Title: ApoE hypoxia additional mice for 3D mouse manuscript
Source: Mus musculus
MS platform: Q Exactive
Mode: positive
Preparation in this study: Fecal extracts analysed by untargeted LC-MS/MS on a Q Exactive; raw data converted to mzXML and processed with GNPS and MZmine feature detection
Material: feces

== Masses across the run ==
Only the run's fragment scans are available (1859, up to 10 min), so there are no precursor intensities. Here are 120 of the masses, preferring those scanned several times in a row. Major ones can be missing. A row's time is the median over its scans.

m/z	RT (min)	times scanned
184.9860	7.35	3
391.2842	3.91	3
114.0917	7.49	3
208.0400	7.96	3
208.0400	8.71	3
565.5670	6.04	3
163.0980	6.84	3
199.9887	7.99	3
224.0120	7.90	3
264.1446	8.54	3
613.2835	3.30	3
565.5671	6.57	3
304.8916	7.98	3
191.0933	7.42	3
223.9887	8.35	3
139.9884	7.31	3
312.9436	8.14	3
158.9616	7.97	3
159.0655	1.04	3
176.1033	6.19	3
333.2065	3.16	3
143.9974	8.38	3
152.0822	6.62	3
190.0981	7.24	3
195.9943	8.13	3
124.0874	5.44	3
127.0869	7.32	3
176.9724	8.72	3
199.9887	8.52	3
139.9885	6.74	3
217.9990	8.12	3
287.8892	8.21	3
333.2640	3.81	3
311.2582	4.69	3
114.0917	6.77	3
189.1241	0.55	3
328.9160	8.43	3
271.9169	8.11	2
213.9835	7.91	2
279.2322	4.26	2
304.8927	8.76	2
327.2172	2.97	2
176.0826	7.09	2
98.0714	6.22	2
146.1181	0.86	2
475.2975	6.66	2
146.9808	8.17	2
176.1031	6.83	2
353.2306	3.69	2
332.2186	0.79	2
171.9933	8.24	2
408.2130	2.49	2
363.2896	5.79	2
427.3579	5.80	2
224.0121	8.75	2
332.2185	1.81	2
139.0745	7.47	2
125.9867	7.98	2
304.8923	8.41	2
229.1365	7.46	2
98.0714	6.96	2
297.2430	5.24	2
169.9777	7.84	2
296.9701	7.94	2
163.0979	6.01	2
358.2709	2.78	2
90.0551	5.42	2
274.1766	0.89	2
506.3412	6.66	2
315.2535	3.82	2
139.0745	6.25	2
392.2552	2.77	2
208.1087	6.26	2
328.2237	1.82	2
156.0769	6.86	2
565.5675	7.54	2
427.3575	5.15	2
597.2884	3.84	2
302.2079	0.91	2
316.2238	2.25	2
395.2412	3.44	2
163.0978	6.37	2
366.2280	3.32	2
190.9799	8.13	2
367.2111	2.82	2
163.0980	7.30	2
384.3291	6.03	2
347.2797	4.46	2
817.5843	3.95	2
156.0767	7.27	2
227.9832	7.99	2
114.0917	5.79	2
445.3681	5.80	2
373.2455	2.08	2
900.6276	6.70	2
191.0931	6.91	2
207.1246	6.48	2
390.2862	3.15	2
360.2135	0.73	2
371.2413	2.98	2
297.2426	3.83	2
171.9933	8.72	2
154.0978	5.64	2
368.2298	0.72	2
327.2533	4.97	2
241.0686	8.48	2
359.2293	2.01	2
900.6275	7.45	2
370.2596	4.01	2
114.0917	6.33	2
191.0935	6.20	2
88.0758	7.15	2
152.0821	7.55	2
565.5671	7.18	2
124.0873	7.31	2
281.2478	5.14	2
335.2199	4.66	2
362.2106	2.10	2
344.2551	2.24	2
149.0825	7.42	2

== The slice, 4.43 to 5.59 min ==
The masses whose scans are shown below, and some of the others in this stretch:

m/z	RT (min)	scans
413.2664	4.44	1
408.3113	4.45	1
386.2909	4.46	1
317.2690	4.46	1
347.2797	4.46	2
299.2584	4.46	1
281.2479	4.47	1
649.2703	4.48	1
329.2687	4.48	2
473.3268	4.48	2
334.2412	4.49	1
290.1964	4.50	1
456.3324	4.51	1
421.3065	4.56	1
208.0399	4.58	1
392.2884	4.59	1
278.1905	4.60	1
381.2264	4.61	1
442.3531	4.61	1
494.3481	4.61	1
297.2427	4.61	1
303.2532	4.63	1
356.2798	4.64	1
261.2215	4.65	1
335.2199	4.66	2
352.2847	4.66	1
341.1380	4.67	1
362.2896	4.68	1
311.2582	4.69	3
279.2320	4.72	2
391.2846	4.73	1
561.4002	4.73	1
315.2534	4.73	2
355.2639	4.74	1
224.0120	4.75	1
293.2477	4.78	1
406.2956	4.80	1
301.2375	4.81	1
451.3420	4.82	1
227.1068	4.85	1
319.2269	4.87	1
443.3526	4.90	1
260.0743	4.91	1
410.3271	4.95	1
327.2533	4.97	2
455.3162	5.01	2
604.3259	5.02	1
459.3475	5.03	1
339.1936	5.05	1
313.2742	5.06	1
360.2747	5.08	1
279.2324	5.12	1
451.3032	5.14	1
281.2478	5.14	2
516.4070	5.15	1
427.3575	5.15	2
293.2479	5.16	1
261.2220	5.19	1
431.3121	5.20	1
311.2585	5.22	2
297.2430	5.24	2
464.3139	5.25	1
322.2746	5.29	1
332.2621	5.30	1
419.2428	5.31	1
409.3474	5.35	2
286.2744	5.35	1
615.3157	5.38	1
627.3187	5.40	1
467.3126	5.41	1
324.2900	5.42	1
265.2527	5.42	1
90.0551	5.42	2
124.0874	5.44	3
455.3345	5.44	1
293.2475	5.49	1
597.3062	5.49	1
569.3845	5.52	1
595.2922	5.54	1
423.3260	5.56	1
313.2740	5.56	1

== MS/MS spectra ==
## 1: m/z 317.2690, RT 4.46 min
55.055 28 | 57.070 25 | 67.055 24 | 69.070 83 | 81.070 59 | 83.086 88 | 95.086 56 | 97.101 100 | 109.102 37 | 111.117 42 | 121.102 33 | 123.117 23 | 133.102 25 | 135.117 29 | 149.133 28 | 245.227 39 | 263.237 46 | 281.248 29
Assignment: Assigned product ions: 97.101 C7H13+, 83.086 C6H11+, 81.070 C6H9+, 69.070 C5H9+. [M+H]+ of C18H36O4; probably 9,10-Dihydroxystearic acid, CCCCCCCCC(O)C(O)CCCCCCCC(=O)O or a near isomer. Estimated probability 0.84. Class: Fatty Acyls.

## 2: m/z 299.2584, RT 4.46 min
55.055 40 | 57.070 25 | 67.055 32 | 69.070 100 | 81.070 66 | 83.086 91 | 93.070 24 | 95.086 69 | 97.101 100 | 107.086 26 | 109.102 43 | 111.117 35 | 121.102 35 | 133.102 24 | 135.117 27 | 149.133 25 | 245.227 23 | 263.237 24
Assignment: Elutes with scan 1, and together they fit one molecule, C18H36O4, as [M+H]+ there and [M+H-H2O]+ here. So this ion is probably C18H35O3+.

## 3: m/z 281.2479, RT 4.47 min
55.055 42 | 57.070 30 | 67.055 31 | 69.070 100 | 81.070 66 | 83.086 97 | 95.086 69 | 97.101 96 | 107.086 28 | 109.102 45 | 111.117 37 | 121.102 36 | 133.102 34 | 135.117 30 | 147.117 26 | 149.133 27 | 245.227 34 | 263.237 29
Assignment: Elutes with scan 1, and the two masses fit one molecule, C18H36O4, as [M+H]+ there and [M+H-2H2O]+ here. So this ion is probably C18H33O2+.

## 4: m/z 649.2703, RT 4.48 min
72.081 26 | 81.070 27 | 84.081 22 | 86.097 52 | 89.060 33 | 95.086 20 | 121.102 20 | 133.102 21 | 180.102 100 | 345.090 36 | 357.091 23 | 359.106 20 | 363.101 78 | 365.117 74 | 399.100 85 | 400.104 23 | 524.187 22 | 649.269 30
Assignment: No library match. No confident formula. Fragments with one fitting formula: 89.060 C4H9O2+, 86.097 C5H12N+, 84.081 C5H10N+, 81.070 C6H9+, 72.081 C4H10N+. Often a marker: 89.060 (polyethylene glycol unit), 84.081 (lysine or pipecolate immonium); isomers are possible.

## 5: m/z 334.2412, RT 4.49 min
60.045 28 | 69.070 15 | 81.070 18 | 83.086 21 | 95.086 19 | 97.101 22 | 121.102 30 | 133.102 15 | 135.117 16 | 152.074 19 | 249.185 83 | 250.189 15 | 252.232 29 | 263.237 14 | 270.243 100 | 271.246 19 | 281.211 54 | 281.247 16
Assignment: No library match. Tentative formulas, best first: C17H36NO3S+, score 0.30. Fragments with one fitting formula: 121.102 C9H13+, 97.101 C7H13+, 95.086 C7H11+, 83.086 C6H11+, 60.045 C2H6NO+.

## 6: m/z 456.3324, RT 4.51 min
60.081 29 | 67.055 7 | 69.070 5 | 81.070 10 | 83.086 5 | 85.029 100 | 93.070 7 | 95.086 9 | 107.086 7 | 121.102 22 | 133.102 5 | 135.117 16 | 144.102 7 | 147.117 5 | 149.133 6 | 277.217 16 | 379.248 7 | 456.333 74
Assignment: Peaks explained: 135.117 C10H15+, 121.102 C9H13+, 85.029 C4H5O2+, 60.081 C3H10N+. CAR 18:2;O2, C25H45NO6, [M+H]+; acylcarnitine by its class-specific fragments. The places of the oxygens and of any double bond are not determined.

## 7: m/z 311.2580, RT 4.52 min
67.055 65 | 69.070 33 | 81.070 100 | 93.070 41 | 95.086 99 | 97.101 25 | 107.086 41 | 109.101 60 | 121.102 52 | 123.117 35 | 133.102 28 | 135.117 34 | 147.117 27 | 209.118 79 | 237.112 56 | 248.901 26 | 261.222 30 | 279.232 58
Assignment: Fragments: 109.101 C8H13+, 95.086 C7H11+, 81.070 C6H9+, 67.055 C5H7+. The ion is C19H35O3+. Estimated probability 1.00.

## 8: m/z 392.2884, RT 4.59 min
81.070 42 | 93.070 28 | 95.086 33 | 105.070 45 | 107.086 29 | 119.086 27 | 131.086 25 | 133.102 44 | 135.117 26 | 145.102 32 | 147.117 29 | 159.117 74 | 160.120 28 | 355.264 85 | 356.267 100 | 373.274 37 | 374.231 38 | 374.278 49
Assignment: Ion C24H39O4+, likely [M+H]+ of C24H38O4; structure open. Estimated probability 0.76. Class: Steroids and steroid derivatives. What was isolated is the M+1 isotope of that ion.

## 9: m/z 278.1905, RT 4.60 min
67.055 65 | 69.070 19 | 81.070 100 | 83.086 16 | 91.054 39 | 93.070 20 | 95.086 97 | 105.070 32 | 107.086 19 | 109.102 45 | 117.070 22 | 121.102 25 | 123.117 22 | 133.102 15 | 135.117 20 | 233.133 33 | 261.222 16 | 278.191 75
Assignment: Fragments: 95.086 C7H11+, 81.070 C6H9+, 67.055 C5H7+. The ion is C20H24N+. Estimated probability 1.00.

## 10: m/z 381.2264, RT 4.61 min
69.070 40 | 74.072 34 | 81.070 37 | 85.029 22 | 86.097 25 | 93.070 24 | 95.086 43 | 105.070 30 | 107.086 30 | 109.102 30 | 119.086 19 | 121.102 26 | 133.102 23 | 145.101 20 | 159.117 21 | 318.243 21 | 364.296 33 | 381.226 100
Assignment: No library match. No confident formula. Fragments with one fitting formula: 109.102 C8H13+, 95.086 C7H11+, 81.070 C6H9+, 74.072 C2H8N3+, 69.070 C5H9+.

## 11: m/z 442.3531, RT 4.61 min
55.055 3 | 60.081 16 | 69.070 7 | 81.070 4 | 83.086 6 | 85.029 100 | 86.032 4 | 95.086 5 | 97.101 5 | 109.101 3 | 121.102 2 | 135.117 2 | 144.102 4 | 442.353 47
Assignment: Assigned ions: 97.101 C7H13+, 95.086 C7H11+, 85.029 C4H5O2+, 83.086 C6H11+, 69.070 C5H9+, 60.081 C3H10N+. Fragments are those of a acylcarnitine. Mass fits CAR 18:1;O, C25H47NO5, as [M+H]+. The places of the oxygens and of any double bond are not determined.

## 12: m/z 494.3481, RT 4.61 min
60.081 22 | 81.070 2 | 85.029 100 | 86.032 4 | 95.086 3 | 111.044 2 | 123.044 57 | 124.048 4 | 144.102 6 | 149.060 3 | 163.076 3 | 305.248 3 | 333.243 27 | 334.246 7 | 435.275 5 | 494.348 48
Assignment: Peaks explained: 333.243 C21H33O3+, 123.044 C7H7O2+, 85.029 C4H5O2+, 60.081 C3H10N+. CAR 21:4;O2, C28H47NO6, [M+H]+; acylcarnitine by its class-specific fragments.

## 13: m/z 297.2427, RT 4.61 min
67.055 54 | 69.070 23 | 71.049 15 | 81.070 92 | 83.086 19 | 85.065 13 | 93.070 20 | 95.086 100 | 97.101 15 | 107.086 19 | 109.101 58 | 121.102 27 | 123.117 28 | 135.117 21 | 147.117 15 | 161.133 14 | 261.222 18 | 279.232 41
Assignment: Assigned product ions: 95.086 C7H11+, 81.070 C6H9+. The ion is C18H33O3+. Estimated probability 1.00.

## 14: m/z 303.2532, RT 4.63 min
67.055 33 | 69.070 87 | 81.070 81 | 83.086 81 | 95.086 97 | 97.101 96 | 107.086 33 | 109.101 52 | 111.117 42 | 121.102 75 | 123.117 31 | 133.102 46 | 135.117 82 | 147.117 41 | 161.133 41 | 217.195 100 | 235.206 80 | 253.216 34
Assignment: Peaks explained: 217.195 C16H25+, 135.117 C10H15+, 97.101 C7H13+, 95.086 C7H11+, 83.086 C6H11+, 69.070 C5H9+. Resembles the [M+H]+ spectrum of Nephrosteranic acid (CCCCCCCCCCCC1OC(=O)C(C)C1C(=O)O, m/z 299.2217); the precursor differs by +H4. That gives C17H34O4 ([M+H]+). The formula is firmer than the structure.

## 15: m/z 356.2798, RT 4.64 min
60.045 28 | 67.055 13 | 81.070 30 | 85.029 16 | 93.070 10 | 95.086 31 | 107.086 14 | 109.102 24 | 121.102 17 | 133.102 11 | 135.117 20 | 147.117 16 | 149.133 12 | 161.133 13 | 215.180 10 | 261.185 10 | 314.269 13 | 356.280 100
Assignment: Assigned product ions: 135.117 C10H15+, 121.102 C9H13+, 109.102 C8H13+, 95.086 C7H11+, 81.070 C6H9+, 60.045 C2H6NO+. The ion is C20H38NO4+. Estimated probability 1.00.

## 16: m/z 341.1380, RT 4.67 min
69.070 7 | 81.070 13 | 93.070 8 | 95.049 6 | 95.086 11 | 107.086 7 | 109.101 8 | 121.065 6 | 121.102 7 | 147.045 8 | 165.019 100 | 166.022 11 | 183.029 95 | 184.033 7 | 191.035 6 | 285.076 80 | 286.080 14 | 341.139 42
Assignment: Assigned product ions: 285.076 C16H13O5+, 183.029 C8H7O5+, 165.019 C8H5O4+, 81.070 C6H9+. [M+H]+ of C20H20O5; probably 6-Prenylnaringenin, CC(C)=CCc1c(O)cc2c(c1O)C(=O)CC(c1ccc(O)cc1)O2 or a near isomer. Estimated probability 0.87.

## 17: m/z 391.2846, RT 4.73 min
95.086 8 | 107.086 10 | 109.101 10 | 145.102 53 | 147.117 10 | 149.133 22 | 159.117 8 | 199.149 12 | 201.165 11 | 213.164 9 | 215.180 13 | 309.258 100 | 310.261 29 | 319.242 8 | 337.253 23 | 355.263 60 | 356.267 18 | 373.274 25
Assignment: Neutral losses: H2O (water) to 373.274, H4O2 (two waters) to 355.263. Putatively 12-Ketolithocholic acid (C24H38O4, [M+H]+): CC(CCC(=O)O)C1CCC2C3CCC4CC(O)CCC4(C)C3CC(=O)C12C Regioisomers cannot be ruled out by MS2.

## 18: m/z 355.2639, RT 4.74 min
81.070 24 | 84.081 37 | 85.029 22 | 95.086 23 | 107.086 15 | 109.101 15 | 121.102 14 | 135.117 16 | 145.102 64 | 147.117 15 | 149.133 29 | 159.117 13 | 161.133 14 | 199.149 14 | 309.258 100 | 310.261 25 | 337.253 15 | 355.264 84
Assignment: Appears at about the same time as scan 17, and the two masses fit one molecule, C24H38O4, as [M+H]+ there and [M+H-2H2O]+ here. Without that clue: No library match. No confident formula. Mass differences fit H2O to 337.253, CH2O2 to 309.258. Fragments with one fitting formula: 149.133 C11H17+, 145.102 C11H13+, 95.086 C7H11+, 84.081 C5H10N+, 81.070 C6H9+. Often a marker: 84.081 (lysine or pipecolate immonium); isomers are possible.

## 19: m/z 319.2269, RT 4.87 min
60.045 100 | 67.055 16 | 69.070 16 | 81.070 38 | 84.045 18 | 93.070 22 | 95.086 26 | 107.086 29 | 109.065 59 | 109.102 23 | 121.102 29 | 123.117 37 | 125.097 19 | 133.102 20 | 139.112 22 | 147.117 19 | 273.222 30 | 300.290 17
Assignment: Peaks explained: 273.222 C19H29O+, 123.117 C9H15+, 109.065 C7H9O+, 81.070 C6H9+. The ion is C20H31O3+. Estimated probability 1.00.
Structure candidates for C20H30O3 [M+H]+, most likely first:
  Steviol, C=C1CC23CCC4C(C)(C(=O)O)CCCC4(C)C2CCC1(O)C3 (20%)
  Isosteviol, CC12CCC3C(CCC4C(C)(C(=O)O)CCCC34C)(CC1=O)C2 (12%)
  Pterokaurene L3, C=C1CC23CCC4C(C)(C(=O)O)CCCC4(C)C2(O)CCC1C3 (10%)
  C=CC1(C)CCC2C(=C(O)CC3C(C)(C(=O)O)CCCC23C)C1 (4%)
  not listed (54%)

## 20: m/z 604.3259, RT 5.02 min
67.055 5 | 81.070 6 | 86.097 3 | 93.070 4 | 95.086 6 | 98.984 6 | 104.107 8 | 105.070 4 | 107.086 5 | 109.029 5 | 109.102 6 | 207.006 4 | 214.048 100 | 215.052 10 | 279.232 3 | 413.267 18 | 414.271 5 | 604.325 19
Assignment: Ion C34H47NNaO7+, likely [M+Na]+ of C34H47NO7; structure open. This ion alone may not settle the call. Estimated probability 0.81.

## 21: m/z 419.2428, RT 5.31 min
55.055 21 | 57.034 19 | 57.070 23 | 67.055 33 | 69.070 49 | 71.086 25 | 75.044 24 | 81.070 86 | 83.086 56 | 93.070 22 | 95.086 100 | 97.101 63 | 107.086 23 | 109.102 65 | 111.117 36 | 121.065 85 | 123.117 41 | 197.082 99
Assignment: Assigned ions: 197.082 C10H13O4+, 121.065 C8H9O+, 95.086 C7H11+, 81.070 C6H9+. Ion formula probably C24H35O6+. Estimated probability 0.80.

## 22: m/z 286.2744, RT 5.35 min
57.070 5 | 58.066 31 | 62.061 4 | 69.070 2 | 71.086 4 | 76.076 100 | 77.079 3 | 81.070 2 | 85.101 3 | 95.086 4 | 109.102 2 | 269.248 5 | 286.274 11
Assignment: Assigned product ions: 76.076 C3H10NO+, 58.066 C3H8N+. [M+H]+ of C17H35NO2; a weak lead is N-(2-hydroxypropyl)tetradecanamide, CCCCCCCCCCCCCC(=O)NCC(C)O or something close to it. Estimated probability 0.58. Class: Fatty Acyls.

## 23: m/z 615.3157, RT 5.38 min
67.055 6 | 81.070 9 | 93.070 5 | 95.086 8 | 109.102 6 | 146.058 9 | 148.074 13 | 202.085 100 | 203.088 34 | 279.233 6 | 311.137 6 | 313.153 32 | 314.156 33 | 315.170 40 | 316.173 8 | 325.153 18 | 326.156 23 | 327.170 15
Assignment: Ion C33H44N4NaO6+, likely [M+Na]+ of C33H44N4O6; structure open. A better scan would help confirm this. Estimated probability 0.88.
Structure candidates for C33H44N4O6 [M+Na]+, most likely first:
  C=CC1=C(C)C(Cc2[nH]c(CC3=C(CCC(=O)O)C(C)C(=CC4NC(=O)C(C)C4CC)N3)c(CCC(=O)O)c2C)NC1=O (12%)
  not listed (88%)

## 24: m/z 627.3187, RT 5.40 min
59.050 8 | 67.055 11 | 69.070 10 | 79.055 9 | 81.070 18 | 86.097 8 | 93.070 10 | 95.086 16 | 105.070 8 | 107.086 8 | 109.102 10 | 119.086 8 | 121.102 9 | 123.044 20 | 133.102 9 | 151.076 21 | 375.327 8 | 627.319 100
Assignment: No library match. No confident formula. Fragments with one fitting formula: 123.044 C7H7O2+, 109.102 C8H13+, 95.086 C7H11+, 81.070 C6H9+, 67.055 C5H7+.

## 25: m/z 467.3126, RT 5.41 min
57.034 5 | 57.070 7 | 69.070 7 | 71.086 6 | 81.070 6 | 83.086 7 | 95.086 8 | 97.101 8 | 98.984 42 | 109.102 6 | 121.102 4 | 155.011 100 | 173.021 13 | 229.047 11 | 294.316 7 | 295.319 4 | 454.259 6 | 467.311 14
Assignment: Ion C28H44NaO4+, likely [M+Na]+ of C28H44O4; structure open. This ion alone may not settle the call. Estimated probability 0.79.

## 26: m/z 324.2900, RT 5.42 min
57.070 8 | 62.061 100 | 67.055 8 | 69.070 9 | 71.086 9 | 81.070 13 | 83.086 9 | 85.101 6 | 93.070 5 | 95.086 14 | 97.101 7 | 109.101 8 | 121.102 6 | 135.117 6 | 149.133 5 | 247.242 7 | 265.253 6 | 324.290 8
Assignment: Peaks explained: 95.086 C7H11+, 81.070 C6H9+, 62.061 C2H8NO+. Tentatively the lipid NAE 18:2 (C20H37NO2, [M+H]+). Estimated probability 0.68.

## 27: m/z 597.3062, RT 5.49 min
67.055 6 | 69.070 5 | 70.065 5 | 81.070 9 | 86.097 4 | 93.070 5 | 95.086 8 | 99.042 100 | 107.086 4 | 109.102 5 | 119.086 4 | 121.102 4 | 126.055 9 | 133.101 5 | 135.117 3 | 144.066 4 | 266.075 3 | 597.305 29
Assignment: Ion formula probably C33H42N4NaO5+. This ion alone may not settle the call. Estimated probability 0.54.

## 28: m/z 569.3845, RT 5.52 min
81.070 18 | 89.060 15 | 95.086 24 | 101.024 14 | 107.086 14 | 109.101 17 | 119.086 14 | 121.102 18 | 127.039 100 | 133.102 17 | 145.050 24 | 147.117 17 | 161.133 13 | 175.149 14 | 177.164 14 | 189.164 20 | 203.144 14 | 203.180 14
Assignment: Assigned ions: 127.039 C6H7O3+, 95.086 C7H11+. Ion formula probably C35H53O6+. Estimated probability 0.74.

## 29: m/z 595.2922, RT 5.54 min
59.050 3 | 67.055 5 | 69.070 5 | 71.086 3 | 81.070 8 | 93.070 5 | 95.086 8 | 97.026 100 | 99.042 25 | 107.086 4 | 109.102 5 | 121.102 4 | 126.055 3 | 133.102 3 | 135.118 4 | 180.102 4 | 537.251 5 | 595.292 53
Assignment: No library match. No confident formula. Fragments with one fitting formula: 109.102 C8H13+, 95.086 C7H11+, 81.070 C6H9+, 67.055 C5H7+.

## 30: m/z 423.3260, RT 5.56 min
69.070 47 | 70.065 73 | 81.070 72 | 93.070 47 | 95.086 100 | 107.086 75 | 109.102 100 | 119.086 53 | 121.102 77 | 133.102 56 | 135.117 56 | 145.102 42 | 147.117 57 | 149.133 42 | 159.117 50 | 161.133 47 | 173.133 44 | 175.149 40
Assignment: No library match. No confident formula. Fragments with one fitting formula: 121.102 C9H13+, 109.102 C8H13+, 107.086 C8H11+, 95.086 C7H11+, 70.065 C4H8N+. Often a marker: 70.065 (proline immonium); isomers are possible.

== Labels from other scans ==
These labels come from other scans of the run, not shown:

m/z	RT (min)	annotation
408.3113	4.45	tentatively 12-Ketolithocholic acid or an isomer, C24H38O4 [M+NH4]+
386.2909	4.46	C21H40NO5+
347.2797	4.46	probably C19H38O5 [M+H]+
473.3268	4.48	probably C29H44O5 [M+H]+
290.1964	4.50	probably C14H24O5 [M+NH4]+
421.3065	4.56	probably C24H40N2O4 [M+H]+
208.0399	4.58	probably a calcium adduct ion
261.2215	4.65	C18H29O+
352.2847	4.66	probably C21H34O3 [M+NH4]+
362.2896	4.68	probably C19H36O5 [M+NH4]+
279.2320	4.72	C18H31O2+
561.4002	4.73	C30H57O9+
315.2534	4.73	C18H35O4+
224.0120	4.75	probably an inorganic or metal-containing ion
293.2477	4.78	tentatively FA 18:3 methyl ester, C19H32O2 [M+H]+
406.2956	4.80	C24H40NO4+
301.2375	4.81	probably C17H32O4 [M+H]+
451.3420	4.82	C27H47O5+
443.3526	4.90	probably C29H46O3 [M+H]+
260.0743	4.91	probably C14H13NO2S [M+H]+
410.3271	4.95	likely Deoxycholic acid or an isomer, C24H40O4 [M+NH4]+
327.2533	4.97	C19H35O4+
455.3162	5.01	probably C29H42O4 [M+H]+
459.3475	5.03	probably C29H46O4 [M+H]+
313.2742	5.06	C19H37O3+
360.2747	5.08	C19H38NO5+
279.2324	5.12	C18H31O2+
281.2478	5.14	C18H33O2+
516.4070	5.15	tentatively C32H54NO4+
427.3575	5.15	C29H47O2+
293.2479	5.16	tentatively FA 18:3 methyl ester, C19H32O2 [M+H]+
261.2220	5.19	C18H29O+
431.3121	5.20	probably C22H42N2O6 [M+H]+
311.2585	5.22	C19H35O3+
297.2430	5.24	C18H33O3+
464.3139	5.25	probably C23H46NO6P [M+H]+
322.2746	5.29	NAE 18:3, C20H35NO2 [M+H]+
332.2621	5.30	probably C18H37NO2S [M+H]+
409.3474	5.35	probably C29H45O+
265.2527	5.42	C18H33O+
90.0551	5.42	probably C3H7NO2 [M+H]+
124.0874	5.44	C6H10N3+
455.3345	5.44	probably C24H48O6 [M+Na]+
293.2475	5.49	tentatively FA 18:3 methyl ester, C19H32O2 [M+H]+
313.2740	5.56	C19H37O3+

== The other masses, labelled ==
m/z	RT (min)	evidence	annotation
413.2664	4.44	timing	probably [M+Na]+ of the molecule that gives 408.3113 (tentatively 12-Ketolithocholic acid or an isomer)
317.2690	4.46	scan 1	likely 9,10-Dihydroxystearic acid or an isomer, C18H36O4 [M+H]+
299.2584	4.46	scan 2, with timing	probably [M+H-H2O]+ of the molecule that gives 317.2690 (likely 9,10-Dihydroxystearic acid or an isomer)
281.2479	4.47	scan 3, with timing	probably [M+H-2H2O]+ of the molecule that gives 317.2690 (likely 9,10-Dihydroxystearic acid or an isomer)
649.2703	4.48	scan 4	unassigned
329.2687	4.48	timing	probably [M+H-H2O]+ of the molecule that gives 347.2797 (C19H38O5)
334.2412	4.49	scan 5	unassigned
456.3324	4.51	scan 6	CAR 18:2;O2, C25H45NO6 [M+H]+
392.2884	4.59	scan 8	perhaps an isotope peak of C24H39O4+
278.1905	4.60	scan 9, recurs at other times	C20H24N+ (perhaps background, or a peak's tail)
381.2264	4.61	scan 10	unassigned
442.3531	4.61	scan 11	CAR 18:1;O, C25H47NO5 [M+H]+
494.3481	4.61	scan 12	CAR 21:4;O2, C28H47NO6 [M+H]+
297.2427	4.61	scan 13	C18H33O3+
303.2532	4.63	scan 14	probably C17H34O4 [M+H]+
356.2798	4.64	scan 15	C20H38NO4+
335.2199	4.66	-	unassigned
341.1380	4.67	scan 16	likely 6-Prenylnaringenin or an isomer, C20H20O5 [M+H]+
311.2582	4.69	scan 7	C19H35O3+
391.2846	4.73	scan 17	putatively 12-Ketolithocholic acid, C24H38O4 [M+H]+
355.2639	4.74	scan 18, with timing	probably [M+H-2H2O]+ of the molecule that gives 391.2846 (putatively 12-Ketolithocholic acid)
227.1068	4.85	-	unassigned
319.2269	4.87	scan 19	C20H31O3+
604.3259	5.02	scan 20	probably C34H47NO7 [M+Na]+
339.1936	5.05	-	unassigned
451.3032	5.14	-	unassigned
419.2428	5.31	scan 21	tentatively C24H35O6+
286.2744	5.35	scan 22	tentatively N-(2-hydroxypropyl)tetradecanamide or an isomer, C17H35NO2 [M+H]+, usually a lab contaminant
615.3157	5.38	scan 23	probably C33H44N4O6 [M+Na]+
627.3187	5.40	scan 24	unassigned
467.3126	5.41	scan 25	probably C28H44O4 [M+Na]+
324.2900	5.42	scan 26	tentatively NAE 18:2, C20H37NO2 [M+H]+
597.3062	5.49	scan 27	tentatively C33H42N4NaO5+
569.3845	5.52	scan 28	tentatively C35H53O6+
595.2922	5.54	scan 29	unassigned
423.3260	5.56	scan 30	unassigned

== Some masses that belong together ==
- At 4.45 min, 2 masses probably come from one molecule, tentatively 12-Ketolithocholic acid or an isomer (C24H38O4): 408.3113 [M+NH4]+ and 413.2664 [M+Na]+.
- At 4.46 min, 3 masses probably come from one molecule, likely 9,10-Dihydroxystearic acid or an isomer (C18H36O4): 317.2690 [M+H]+, 299.2584 [M+H-H2O]+ and 281.2479 [M+H-2H2O]+.
- At 4.46 min, 2 masses probably come from one molecule, C19H38O5: 347.2797 [M+H]+ and 329.2687 [M+H-H2O]+.
- At 4.73 min, 2 masses probably come from one molecule, putatively 12-Ketolithocholic acid (C24H38O4): 391.2846 [M+H]+ and 355.2639 [M+H-2H2O]+.